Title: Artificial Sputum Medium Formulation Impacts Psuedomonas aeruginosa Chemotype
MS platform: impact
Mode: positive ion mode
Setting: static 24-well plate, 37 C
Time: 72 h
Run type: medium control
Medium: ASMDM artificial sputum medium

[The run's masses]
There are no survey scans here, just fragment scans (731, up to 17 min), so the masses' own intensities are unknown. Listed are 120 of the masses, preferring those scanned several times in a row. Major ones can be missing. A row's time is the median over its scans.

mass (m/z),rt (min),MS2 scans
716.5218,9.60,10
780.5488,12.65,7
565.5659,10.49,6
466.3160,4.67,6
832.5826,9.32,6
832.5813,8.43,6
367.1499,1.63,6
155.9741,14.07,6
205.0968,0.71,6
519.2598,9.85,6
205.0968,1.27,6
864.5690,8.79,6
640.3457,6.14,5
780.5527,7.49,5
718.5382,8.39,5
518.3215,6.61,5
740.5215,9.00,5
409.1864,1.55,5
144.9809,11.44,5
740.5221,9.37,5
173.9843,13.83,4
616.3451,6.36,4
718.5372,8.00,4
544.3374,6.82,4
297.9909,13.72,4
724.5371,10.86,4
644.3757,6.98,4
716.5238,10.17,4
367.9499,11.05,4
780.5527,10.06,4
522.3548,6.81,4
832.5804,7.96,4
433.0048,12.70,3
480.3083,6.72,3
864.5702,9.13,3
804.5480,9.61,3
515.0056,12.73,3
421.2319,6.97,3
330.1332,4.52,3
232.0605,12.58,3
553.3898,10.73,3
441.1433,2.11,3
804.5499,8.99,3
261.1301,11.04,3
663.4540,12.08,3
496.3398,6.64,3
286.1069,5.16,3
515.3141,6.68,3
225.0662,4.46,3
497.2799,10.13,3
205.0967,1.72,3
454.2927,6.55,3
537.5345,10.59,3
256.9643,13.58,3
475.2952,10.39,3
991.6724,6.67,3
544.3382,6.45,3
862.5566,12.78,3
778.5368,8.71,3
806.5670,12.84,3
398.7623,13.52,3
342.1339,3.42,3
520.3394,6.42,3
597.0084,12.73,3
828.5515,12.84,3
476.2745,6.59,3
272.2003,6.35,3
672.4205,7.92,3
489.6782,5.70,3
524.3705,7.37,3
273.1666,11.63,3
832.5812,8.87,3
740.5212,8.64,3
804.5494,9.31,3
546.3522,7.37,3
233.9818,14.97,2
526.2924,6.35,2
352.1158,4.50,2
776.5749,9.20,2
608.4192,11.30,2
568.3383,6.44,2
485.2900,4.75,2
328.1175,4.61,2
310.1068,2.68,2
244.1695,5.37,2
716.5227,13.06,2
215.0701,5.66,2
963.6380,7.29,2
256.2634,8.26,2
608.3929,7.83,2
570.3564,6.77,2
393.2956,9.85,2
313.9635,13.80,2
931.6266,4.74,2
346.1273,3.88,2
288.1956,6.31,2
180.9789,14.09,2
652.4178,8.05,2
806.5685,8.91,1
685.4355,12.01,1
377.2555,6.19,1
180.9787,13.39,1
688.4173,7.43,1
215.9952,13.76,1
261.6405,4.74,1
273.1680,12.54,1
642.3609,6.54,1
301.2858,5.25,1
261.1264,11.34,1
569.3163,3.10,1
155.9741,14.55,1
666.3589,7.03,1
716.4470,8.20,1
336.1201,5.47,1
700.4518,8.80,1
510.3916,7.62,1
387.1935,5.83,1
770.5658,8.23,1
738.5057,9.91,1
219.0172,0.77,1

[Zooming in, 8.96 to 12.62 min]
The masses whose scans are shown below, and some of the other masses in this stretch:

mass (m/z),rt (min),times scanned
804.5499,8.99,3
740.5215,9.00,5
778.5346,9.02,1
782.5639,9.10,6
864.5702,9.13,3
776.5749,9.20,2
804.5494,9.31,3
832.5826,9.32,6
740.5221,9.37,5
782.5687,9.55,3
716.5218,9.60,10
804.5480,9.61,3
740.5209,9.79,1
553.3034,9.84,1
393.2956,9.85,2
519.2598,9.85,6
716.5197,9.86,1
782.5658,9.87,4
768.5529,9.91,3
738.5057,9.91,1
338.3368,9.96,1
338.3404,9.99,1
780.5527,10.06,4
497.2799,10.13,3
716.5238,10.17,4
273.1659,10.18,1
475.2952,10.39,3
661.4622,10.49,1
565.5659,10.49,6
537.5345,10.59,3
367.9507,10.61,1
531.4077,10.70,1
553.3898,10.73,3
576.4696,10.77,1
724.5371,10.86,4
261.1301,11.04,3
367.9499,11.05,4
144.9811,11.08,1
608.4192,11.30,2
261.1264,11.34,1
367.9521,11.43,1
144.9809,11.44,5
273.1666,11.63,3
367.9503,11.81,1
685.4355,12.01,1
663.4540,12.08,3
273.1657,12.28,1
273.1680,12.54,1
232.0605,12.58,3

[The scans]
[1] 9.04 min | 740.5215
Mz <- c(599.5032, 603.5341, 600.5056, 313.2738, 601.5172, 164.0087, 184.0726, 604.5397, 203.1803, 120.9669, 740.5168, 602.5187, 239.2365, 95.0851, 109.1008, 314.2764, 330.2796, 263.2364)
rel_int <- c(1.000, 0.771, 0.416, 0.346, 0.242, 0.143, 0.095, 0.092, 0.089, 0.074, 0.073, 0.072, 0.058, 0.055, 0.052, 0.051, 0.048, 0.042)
Ion formula C41H75NO8P+; adduct and structure open. Likely class: Glycerophospholipids.
Peaks:
- 95.0851: C7H11+
- 109.1008: C8H13+
- 184.0726: C5H15NO4P+
- 203.1803: C15H23+
- 239.2365: C16H31O+
- 263.2364: C18H31O+
- 313.2738: C19H37O3+
- 330.2796: C22H36NO+
- 599.5032: C39H67O4+ (loss of C2H8NO4P)
- 601.5172: C39H69O4+ (loss of C2H6NO4P)
- 603.5341: C39H71O4+ (loss of C2H4NO4P)
- 740.5168: C41H75NO8P+ (precursor)

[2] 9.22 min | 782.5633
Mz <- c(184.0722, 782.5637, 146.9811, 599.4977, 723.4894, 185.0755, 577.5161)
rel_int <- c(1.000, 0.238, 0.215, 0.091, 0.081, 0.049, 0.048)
Ion formula C42H82NNaO8P+; adduct and structure open. Likely class: Glycerophospholipids.
Peaks:
- 146.9811: C2H5NaO4P+
- 723.4894: C39H73NaO8P+ (loss of C3H9N)
- 782.5637: C42H82NNaO8P+ (precursor)

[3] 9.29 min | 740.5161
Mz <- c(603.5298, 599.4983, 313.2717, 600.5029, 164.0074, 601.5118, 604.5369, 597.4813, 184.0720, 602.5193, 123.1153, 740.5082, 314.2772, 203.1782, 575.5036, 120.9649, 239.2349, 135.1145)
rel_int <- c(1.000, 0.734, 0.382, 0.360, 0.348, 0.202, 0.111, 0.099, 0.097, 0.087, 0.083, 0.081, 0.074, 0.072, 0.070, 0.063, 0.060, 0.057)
Ion formula C41H75NO8P+; adduct and structure open. Likely class: Glycerophospholipids.
Peaks:
- 184.0720: C5H15NO4P+
- 203.1782: C15H23+
- 313.2717: C19H37O3+
- 575.5036: C37H67O4+ (loss of C4H8NO4P)
- 603.5298: C39H71O4+ (loss of C2H4NO4P)

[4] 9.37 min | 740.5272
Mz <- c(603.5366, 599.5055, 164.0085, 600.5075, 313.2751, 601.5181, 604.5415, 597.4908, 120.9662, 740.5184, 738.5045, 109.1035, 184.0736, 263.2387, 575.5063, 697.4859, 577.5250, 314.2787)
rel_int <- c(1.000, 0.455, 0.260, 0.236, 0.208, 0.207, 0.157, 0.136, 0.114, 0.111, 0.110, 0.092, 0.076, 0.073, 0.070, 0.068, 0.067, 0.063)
Ion formula C41H75NO8P+; adduct and structure open. Likely class: Glycerophospholipids.
Peaks:
- 184.0736: C5H15NO4P+
- 599.5055: C39H67O4+ (loss of C2H8NO4P)
- 600.5075: C35H71NO4P+ (loss of C6H4O4)
- 601.5181: C39H69O4+ (loss of C2H6NO4P)
- 603.5366: C39H71O4+ (loss of C2H4NO4P)
- 740.5184: C41H75NO8P+ (precursor)

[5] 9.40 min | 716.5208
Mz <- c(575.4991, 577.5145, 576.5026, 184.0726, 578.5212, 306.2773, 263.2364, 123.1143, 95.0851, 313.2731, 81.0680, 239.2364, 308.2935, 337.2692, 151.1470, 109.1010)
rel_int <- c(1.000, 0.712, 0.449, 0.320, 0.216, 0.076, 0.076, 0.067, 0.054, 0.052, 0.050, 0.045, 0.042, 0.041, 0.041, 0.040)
Ion formula C39H75NO8P+; adduct and structure open. Likely class: Glycerophospholipids.
Peaks:
- 95.0851: C7H11+
- 109.1010: C8H13+
- 151.1470: C11H19+
- 184.0726: C5H15NO4P+
- 239.2364: C16H31O+
- 263.2364: C18H31O+
- 306.2773: C20H36NO+
- 308.2935: C20H38NO+
- 313.2731: C19H37O3+
- 575.4991: C37H67O4+ (loss of C2H8NO4P)
- 577.5145: C37H69O4+ (loss of C2H6NO4P)

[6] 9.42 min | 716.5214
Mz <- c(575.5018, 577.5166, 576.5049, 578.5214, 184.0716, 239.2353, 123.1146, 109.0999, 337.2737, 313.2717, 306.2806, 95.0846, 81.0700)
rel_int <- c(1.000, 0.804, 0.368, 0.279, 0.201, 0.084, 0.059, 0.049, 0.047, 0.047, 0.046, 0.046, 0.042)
Ion formula C39H75NO8P+; adduct and structure open. Likely class: Glycerophospholipids.
Peaks:
- 81.0700: C6H9+
- 95.0846: C7H11+
- 239.2353: C16H31O+
- 313.2717: C19H37O3+
- 337.2737: C21H37O3+
- 575.5018: C37H67O4+ (loss of C2H8NO4P)
- 577.5166: C37H69O4+ (loss of C2H6NO4P)

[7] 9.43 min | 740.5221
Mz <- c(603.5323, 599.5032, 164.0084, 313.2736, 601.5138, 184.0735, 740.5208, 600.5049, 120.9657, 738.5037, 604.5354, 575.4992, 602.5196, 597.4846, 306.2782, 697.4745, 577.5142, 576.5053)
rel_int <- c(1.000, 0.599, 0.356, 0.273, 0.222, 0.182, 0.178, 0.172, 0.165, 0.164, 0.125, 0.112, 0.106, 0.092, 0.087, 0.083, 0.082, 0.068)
Ion formula C41H75NO8P+; adduct and structure open. Likely class: Glycerophospholipids.
Peaks:
- 184.0735: C5H15NO4P+
- 306.2782: C20H36NO+
- 313.2736: C19H37O3+
- 575.4992: C37H67O4+ (loss of C4H8NO4P)
- 599.5032: C39H67O4+ (loss of C2H8NO4P)
- 603.5323: C39H71O4+ (loss of C2H4NO4P)
- 740.5208: C41H75NO8P+ (precursor)

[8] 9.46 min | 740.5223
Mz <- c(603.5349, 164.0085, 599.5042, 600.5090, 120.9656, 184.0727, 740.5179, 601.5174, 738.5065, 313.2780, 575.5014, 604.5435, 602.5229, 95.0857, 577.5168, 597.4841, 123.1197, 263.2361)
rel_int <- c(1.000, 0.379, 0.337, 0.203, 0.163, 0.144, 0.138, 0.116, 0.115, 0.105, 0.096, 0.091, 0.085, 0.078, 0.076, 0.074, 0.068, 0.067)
Ion formula C41H75NO8P+; adduct and structure open. Likely class: Glycerophospholipids.
Peaks:
- 95.0857: C7H11+
- 184.0727: C5H15NO4P+
- 263.2361: C18H31O+
- 575.5014: C37H67O4+ (loss of C4H8NO4P)
- 577.5168: C37H69O4+ (loss of C4H6NO4P)
- 599.5042: C39H67O4+ (loss of C2H8NO4P)
- 600.5090: C35H71NO4P+ (loss of C6H4O4)
- 601.5174: C39H69O4+ (loss of C2H6NO4P)
- 603.5349: C39H71O4+ (loss of C2H4NO4P)
- 740.5179: C41H75NO8P+ (precursor)

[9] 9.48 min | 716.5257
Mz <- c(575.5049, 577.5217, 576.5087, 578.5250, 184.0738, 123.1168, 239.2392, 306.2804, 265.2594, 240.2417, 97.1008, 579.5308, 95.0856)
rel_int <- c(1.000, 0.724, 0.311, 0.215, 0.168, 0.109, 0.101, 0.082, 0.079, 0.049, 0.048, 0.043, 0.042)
Ion formula C39H75NO8P+; adduct and structure open. Likely class: Glycerophospholipids.
Peaks:
- 95.0856: C7H11+
- 97.1008: C7H13+
- 123.1168: C9H15+
- 184.0738: C5H15NO4P+
- 306.2804: C20H36NO+
- 575.5049: C37H67O4+ (loss of C2H8NO4P)
- 577.5217: C37H69O4+ (loss of C2H6NO4P)

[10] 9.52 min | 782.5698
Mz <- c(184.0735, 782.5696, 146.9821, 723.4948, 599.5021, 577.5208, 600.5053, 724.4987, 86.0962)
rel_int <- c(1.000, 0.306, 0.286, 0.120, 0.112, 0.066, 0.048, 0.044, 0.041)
Ion formula C42H82NNaO8P+; adduct and structure open. Likely class: Glycerophospholipids.
Peaks:
- 86.0962: C5H12N+
- 146.9821: C2H5NaO4P+
- 723.4948: C39H73NaO8P+ (loss of C3H9N)
- 782.5696: C42H82NNaO8P+ (precursor)

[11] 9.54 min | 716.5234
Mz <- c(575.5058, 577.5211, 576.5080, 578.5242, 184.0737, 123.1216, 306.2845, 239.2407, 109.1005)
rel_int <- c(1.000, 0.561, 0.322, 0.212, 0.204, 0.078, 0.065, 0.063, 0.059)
Ion formula C39H75NO8P+; adduct and structure open. Likely class: Glycerophospholipids.
Peaks:
- 109.1005: C8H13+
- 184.0737: C5H15NO4P+
- 575.5058: C37H67O4+ (loss of C2H8NO4P)
- 577.5211: C37H69O4+ (loss of C2H6NO4P)

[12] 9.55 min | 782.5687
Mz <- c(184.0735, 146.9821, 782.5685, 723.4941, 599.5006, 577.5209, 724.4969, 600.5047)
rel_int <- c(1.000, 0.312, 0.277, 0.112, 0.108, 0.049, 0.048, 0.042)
Ion formula C42H82NNaO8P+; adduct and structure open. Likely class: Glycerophospholipids.
Peaks:
- 146.9821: C2H5NaO4P+
- 723.4941: C39H73NaO8P+ (loss of C3H9N)
- 782.5685: C42H82NNaO8P+ (precursor)

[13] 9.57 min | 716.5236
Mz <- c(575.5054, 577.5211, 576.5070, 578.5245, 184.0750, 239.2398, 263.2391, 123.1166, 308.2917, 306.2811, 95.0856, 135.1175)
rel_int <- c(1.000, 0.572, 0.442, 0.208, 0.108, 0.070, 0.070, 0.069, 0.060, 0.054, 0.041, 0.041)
Ion formula C39H75NO8P+; adduct and structure open. Likely class: Glycerophospholipids.
Peaks:
- 95.0856: C7H11+
- 123.1166: C9H15+
- 135.1175: C10H15+
- 184.0750: C12H10NO+
- 575.5054: C37H67O4+ (loss of C2H8NO4P)
- 577.5211: C37H69O4+ (loss of C2H6NO4P)

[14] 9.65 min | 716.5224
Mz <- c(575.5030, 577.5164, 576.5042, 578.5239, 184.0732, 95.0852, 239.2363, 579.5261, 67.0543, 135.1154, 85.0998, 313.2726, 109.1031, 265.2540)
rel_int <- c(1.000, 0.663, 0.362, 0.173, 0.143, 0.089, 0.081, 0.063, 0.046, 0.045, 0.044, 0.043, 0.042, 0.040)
Ion formula C39H75NO8P+; adduct and structure open. Likely class: Glycerophospholipids.
Peaks:
- 67.0543: C5H7+
- 95.0852: C7H11+
- 184.0732: C5H15NO4P+
- 239.2363: C16H31O+
- 313.2726: C19H37O3+
- 575.5030: C37H67O4+ (loss of C2H8NO4P)
- 577.5164: C37H69O4+ (loss of C2H6NO4P)

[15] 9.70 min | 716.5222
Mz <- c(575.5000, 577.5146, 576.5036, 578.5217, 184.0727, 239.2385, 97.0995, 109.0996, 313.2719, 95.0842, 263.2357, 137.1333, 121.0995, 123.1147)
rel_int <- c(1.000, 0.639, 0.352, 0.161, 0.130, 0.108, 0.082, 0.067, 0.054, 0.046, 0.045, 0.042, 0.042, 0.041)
Ion formula C39H75NO8P+; adduct and structure open. Likely class: Glycerophospholipids.
Peaks:
- 184.0727: C5H15NO4P+
- 263.2357: C18H31O+
- 313.2719: C19H37O3+
- 575.5000: C37H67O4+ (loss of C2H8NO4P)
- 577.5146: C37H69O4+ (loss of C2H6NO4P)

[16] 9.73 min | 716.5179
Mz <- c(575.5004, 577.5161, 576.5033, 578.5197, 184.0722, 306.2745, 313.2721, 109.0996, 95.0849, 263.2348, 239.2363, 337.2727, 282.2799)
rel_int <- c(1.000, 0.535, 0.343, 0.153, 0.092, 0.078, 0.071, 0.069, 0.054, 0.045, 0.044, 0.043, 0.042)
Ion formula C39H75NO8P+; adduct and structure open. Likely class: Glycerophospholipids.
Peaks:
- 95.0849: C7H11+
- 184.0722: C5H15NO4P+
- 239.2363: C16H31O+
- 263.2348: C18H31O+
- 282.2799: C18H36NO+
- 313.2721: C19H37O3+
- 337.2727: C21H37O3+
- 575.5004: C37H67O4+ (loss of C2H8NO4P)
- 577.5161: C37H69O4+ (loss of C2H6NO4P)

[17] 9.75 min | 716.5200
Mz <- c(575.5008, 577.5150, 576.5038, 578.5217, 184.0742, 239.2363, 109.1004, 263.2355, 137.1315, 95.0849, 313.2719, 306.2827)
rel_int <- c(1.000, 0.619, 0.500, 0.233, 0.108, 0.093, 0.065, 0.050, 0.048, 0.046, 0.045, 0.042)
Ion formula C39H75NO8P+; adduct and structure open. Likely class: Glycerophospholipids.
Peaks:
- 95.0849: C7H11+
- 109.1004: C8H13+
- 137.1315: C10H17+
- 239.2363: C16H31O+
- 263.2355: C18H31O+
- 313.2719: C19H37O3+
- 575.5008: C37H67O4+ (loss of C2H8NO4P)
- 577.5150: C37H69O4+ (loss of C2H6NO4P)

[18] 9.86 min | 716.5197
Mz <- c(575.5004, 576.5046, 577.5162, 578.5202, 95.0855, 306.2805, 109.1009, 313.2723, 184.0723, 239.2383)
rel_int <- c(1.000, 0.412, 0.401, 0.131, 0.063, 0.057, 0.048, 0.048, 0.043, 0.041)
Fragments are those of a phosphatidylethanolamine. Mass fits PE 34:2, C39H74NO8P, as [M+H]+.
Peaks:
- 95.0855: C7H11+
- 109.1009: C8H13+
- 306.2805: C20H36NO+
- 313.2723: C19H37O3+
- 575.5004: C37H67O4+ (loss of C2H8NO4P)
- 577.5162: C37H69O4+ (loss of C2H6NO4P)

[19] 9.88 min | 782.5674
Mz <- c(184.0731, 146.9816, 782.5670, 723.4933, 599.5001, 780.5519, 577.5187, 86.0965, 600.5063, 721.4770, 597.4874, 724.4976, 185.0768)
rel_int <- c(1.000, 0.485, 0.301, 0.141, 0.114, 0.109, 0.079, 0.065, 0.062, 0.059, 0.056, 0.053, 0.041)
Ion formula C42H82NNaO8P+; adduct and structure open. Likely class: Glycerophospholipids.
Peaks:
- 86.0965: C5H12N+
- 146.9816: C2H5NaO4P+
- 600.5063: C33H72NNaO4P+ (loss of C9H10O4)
- 723.4933: C39H73NaO8P+ (loss of C3H9N)
- 782.5670: C42H82NNaO8P+ (precursor)

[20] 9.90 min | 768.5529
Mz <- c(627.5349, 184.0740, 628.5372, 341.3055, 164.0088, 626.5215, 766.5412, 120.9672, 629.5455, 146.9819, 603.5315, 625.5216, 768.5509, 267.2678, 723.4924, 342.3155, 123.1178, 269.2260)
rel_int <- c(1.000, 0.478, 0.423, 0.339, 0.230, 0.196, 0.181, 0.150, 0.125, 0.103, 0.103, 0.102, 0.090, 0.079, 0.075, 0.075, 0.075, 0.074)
Ion formula C43H79NO8P+; adduct and structure open. Likely class: Glycerophospholipids.
Peaks:
- 184.0740: C5H15NO4P+
- 267.2678: C18H35O+
- 269.2260: C20H29+
- 341.3055: C21H41O3+
- 342.3155: C24H40N+
- 603.5315: C39H71O4+ (loss of C4H8NO4P)
- 625.5216: C41H69O4+
- 627.5349: C41H71O4+ (loss of C2H8NO4P)
- 629.5455: C41H73O4+ (loss of C2H6NO4P)
- 723.4924: C41H72O8P+ (loss of C2H7N)
- 768.5509: C43H79NO8P+ (precursor)

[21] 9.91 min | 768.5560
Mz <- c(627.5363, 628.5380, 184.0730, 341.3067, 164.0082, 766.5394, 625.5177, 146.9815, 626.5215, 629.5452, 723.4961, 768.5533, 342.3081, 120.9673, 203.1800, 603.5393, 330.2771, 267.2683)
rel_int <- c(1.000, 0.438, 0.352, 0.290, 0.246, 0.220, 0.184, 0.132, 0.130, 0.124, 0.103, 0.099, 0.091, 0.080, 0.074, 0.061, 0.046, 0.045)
Ion formula C43H79NO8P+; adduct and structure open. Likely class: Glycerophospholipids.
Peaks:
- 120.9673: C2H2O4P+
- 184.0730: C5H15NO4P+
- 203.1800: C15H23+
- 267.2683: C18H35O+
- 330.2771: C22H36NO+
- 341.3067: C24H39N+•
- 627.5363: C41H71O4+ (loss of C2H8NO4P)
- 629.5452: C41H73O4+ (loss of C2H6NO4P)
- 723.4961: C41H72O8P+ (loss of C2H7N)
- 768.5533: C43H79NO8P+ (precursor)

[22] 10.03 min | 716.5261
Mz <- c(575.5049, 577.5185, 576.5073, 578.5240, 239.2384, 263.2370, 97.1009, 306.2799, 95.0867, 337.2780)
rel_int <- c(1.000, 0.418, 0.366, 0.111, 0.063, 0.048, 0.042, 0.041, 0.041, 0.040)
C39H75NO8P+; most likely C39H74NO8P as [M+H]+. No structure assigned. Likely class: Glycerophospholipids.
Peaks:
- 97.1009: C7H13+
- 263.2370: C18H31O+
- 306.2799: C20H36NO+
- 575.5049: C37H67O4+ (loss of C2H8NO4P)
- 577.5185: C37H69O4+ (loss of C2H6NO4P)

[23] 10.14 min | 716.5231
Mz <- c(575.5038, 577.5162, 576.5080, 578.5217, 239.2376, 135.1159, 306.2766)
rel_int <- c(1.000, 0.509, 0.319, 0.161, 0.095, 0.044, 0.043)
Fragments are those of a phosphatidylethanolamine. Mass fits PE 34:2, C39H74NO8P, as [M+H]+. Only the total of carbons and double bonds is known.
Peaks:
- 135.1159: C10H15+
- 239.2376: C16H31O+
- 575.5038: C37H67O4+ (loss of C2H8NO4P)
- 577.5162: C37H69O4+ (loss of C2H6NO4P)

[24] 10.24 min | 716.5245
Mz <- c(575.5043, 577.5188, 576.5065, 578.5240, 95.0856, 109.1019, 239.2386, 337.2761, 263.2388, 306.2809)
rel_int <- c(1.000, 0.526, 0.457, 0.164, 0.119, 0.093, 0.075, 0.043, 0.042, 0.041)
PE 34:2, C39H74NO8P, [M+H]+; phosphatidylethanolamine by its class-specific fragments.
Peaks:
- 95.0856: C7H11+
- 109.1019: C8H13+
- 575.5043: C37H67O4+ (loss of C2H8NO4P)
- 577.5188: C37H69O4+ (loss of C2H6NO4P)

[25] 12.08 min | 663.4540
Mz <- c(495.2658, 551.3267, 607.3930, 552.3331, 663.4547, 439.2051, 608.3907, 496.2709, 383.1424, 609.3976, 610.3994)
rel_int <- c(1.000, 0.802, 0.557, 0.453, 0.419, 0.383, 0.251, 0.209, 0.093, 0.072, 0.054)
Neutral formula C42H63O4P ([M+H]+); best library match Tris(2,4-di-tert-butylphenyl)phosphate, SMILES CC(C)(C)c1ccc(OP(=O)(Oc2ccc(C(C)(C)C)cc2C(C)(C)C)Oc2ccc(C(C)(C)C)cc2C(C)(C)C)c(C(C)(C)C)c1. Compound class: Organic phosphoric acids and derivatives.
Peaks:
- 383.1424: C22H24O4P+
- 439.2051: C26H32O4P+
- 495.2658: C30H40O4P+ (loss of C12H24)
- 551.3267: C34H48O4P+ (loss of C8H16)
- 552.3331: C34H49O4P+•
- 607.3930: C38H56O4P+ (loss of C4H8)

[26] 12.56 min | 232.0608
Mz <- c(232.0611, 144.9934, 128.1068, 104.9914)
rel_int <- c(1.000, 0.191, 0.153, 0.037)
3[N-Morpholino]propane sulfonic acid, O=S(=O)(O)CCCN1CCOCC1; C7H15NO4S, [M+Na]+. No standard was run.
Possible structures for C7H15NO4S [M+Na]+ (probability):
- 3[N-Morpholino]propane sulfonic acid, O=S(=O)(O)CCCN1CCOCC1: 92%
- something else: 8%
Peaks:
- 128.1068: C7H14NO+ (*CCCN1CCOCC1)
- 144.9934: C3H6NaO3S+ (loss of C4H9NO)
- 232.0611: C7H15NNaO4S+ (precursor)

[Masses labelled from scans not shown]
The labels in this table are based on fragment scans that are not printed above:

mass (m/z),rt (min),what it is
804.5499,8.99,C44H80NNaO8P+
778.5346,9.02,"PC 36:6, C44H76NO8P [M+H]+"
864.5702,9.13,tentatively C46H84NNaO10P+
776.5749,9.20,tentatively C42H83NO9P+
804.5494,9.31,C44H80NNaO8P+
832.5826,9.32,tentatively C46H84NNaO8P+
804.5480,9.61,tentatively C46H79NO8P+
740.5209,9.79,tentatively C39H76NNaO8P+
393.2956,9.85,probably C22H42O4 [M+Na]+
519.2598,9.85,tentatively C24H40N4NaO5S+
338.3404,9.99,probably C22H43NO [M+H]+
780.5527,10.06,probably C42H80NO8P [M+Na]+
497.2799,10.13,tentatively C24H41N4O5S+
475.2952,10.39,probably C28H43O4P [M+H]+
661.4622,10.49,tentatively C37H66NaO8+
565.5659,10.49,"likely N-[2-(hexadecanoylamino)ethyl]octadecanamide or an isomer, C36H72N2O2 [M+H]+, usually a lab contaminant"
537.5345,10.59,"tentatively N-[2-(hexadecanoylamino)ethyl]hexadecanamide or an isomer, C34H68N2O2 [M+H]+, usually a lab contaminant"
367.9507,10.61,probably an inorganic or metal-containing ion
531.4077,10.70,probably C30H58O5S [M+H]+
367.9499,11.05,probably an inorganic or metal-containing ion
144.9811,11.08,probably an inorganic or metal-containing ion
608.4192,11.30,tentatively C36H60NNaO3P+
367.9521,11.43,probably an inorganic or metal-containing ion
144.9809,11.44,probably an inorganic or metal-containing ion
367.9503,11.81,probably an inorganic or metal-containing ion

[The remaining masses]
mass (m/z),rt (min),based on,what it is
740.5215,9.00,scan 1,C41H75NO8P+
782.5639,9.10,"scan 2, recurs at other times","C42H82NNaO8P+ (perhaps background, or a peak's tail)"
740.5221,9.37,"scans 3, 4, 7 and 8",C41H75NO8P+
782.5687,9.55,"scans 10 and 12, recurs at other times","C42H82NNaO8P+ (perhaps background, or a peak's tail)"
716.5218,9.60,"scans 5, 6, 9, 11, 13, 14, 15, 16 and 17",C39H75NO8P+
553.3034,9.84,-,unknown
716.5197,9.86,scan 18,"PE 34:2, C39H74NO8P [M+H]+"
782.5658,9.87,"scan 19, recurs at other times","C42H82NNaO8P+ (perhaps background, or a peak's tail)"
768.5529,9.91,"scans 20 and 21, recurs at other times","C43H79NO8P+ (perhaps background, or a peak's tail)"
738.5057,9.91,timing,probably [M+Na]+ of the molecule that gives 716.5197 (PE 34:2)
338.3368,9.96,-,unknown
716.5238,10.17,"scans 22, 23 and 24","PE 34:2, C39H74NO8P [M+H]+"
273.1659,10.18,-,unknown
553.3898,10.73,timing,probably [M+Na]+ of the molecule that gives 531.4077 (C30H58O5S)
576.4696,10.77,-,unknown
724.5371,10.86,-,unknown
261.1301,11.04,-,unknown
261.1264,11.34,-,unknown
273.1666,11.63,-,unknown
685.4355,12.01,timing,"probably [M+Na]+ of the molecule that gives 663.4540 (putatively Tris(2,4-di-tert-butylphenyl)phosphate), usually a lab contaminant"
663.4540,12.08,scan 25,"putatively Tris(2,4-di-tert-butylphenyl)phosphate, C42H63O4P [M+H]+, usually a lab contaminant"
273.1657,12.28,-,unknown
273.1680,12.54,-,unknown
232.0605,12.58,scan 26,"3[N-Morpholino]propane sulfonic acid, C7H15NO4S [M+Na]+, usually a lab contaminant"

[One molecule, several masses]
- At 9.86 min, 2 masses probably come from one molecule, PE 34:2 (C39H74NO8P): 716.5197 [M+H]+ and 738.5057 [M+Na]+.
- At 10.70 min, 2 masses probably come from one molecule, C30H58O5S: 531.4077 [M+H]+ and 553.3898 [M+Na]+.
- At 12.08 min, 2 masses probably come from one molecule, putatively Tris(2,4-di-tert-butylphenyl)phosphate (C42H63O4P), usually a lab contaminant: 663.4540 [M+H]+ and 685.4355 [M+Na]+.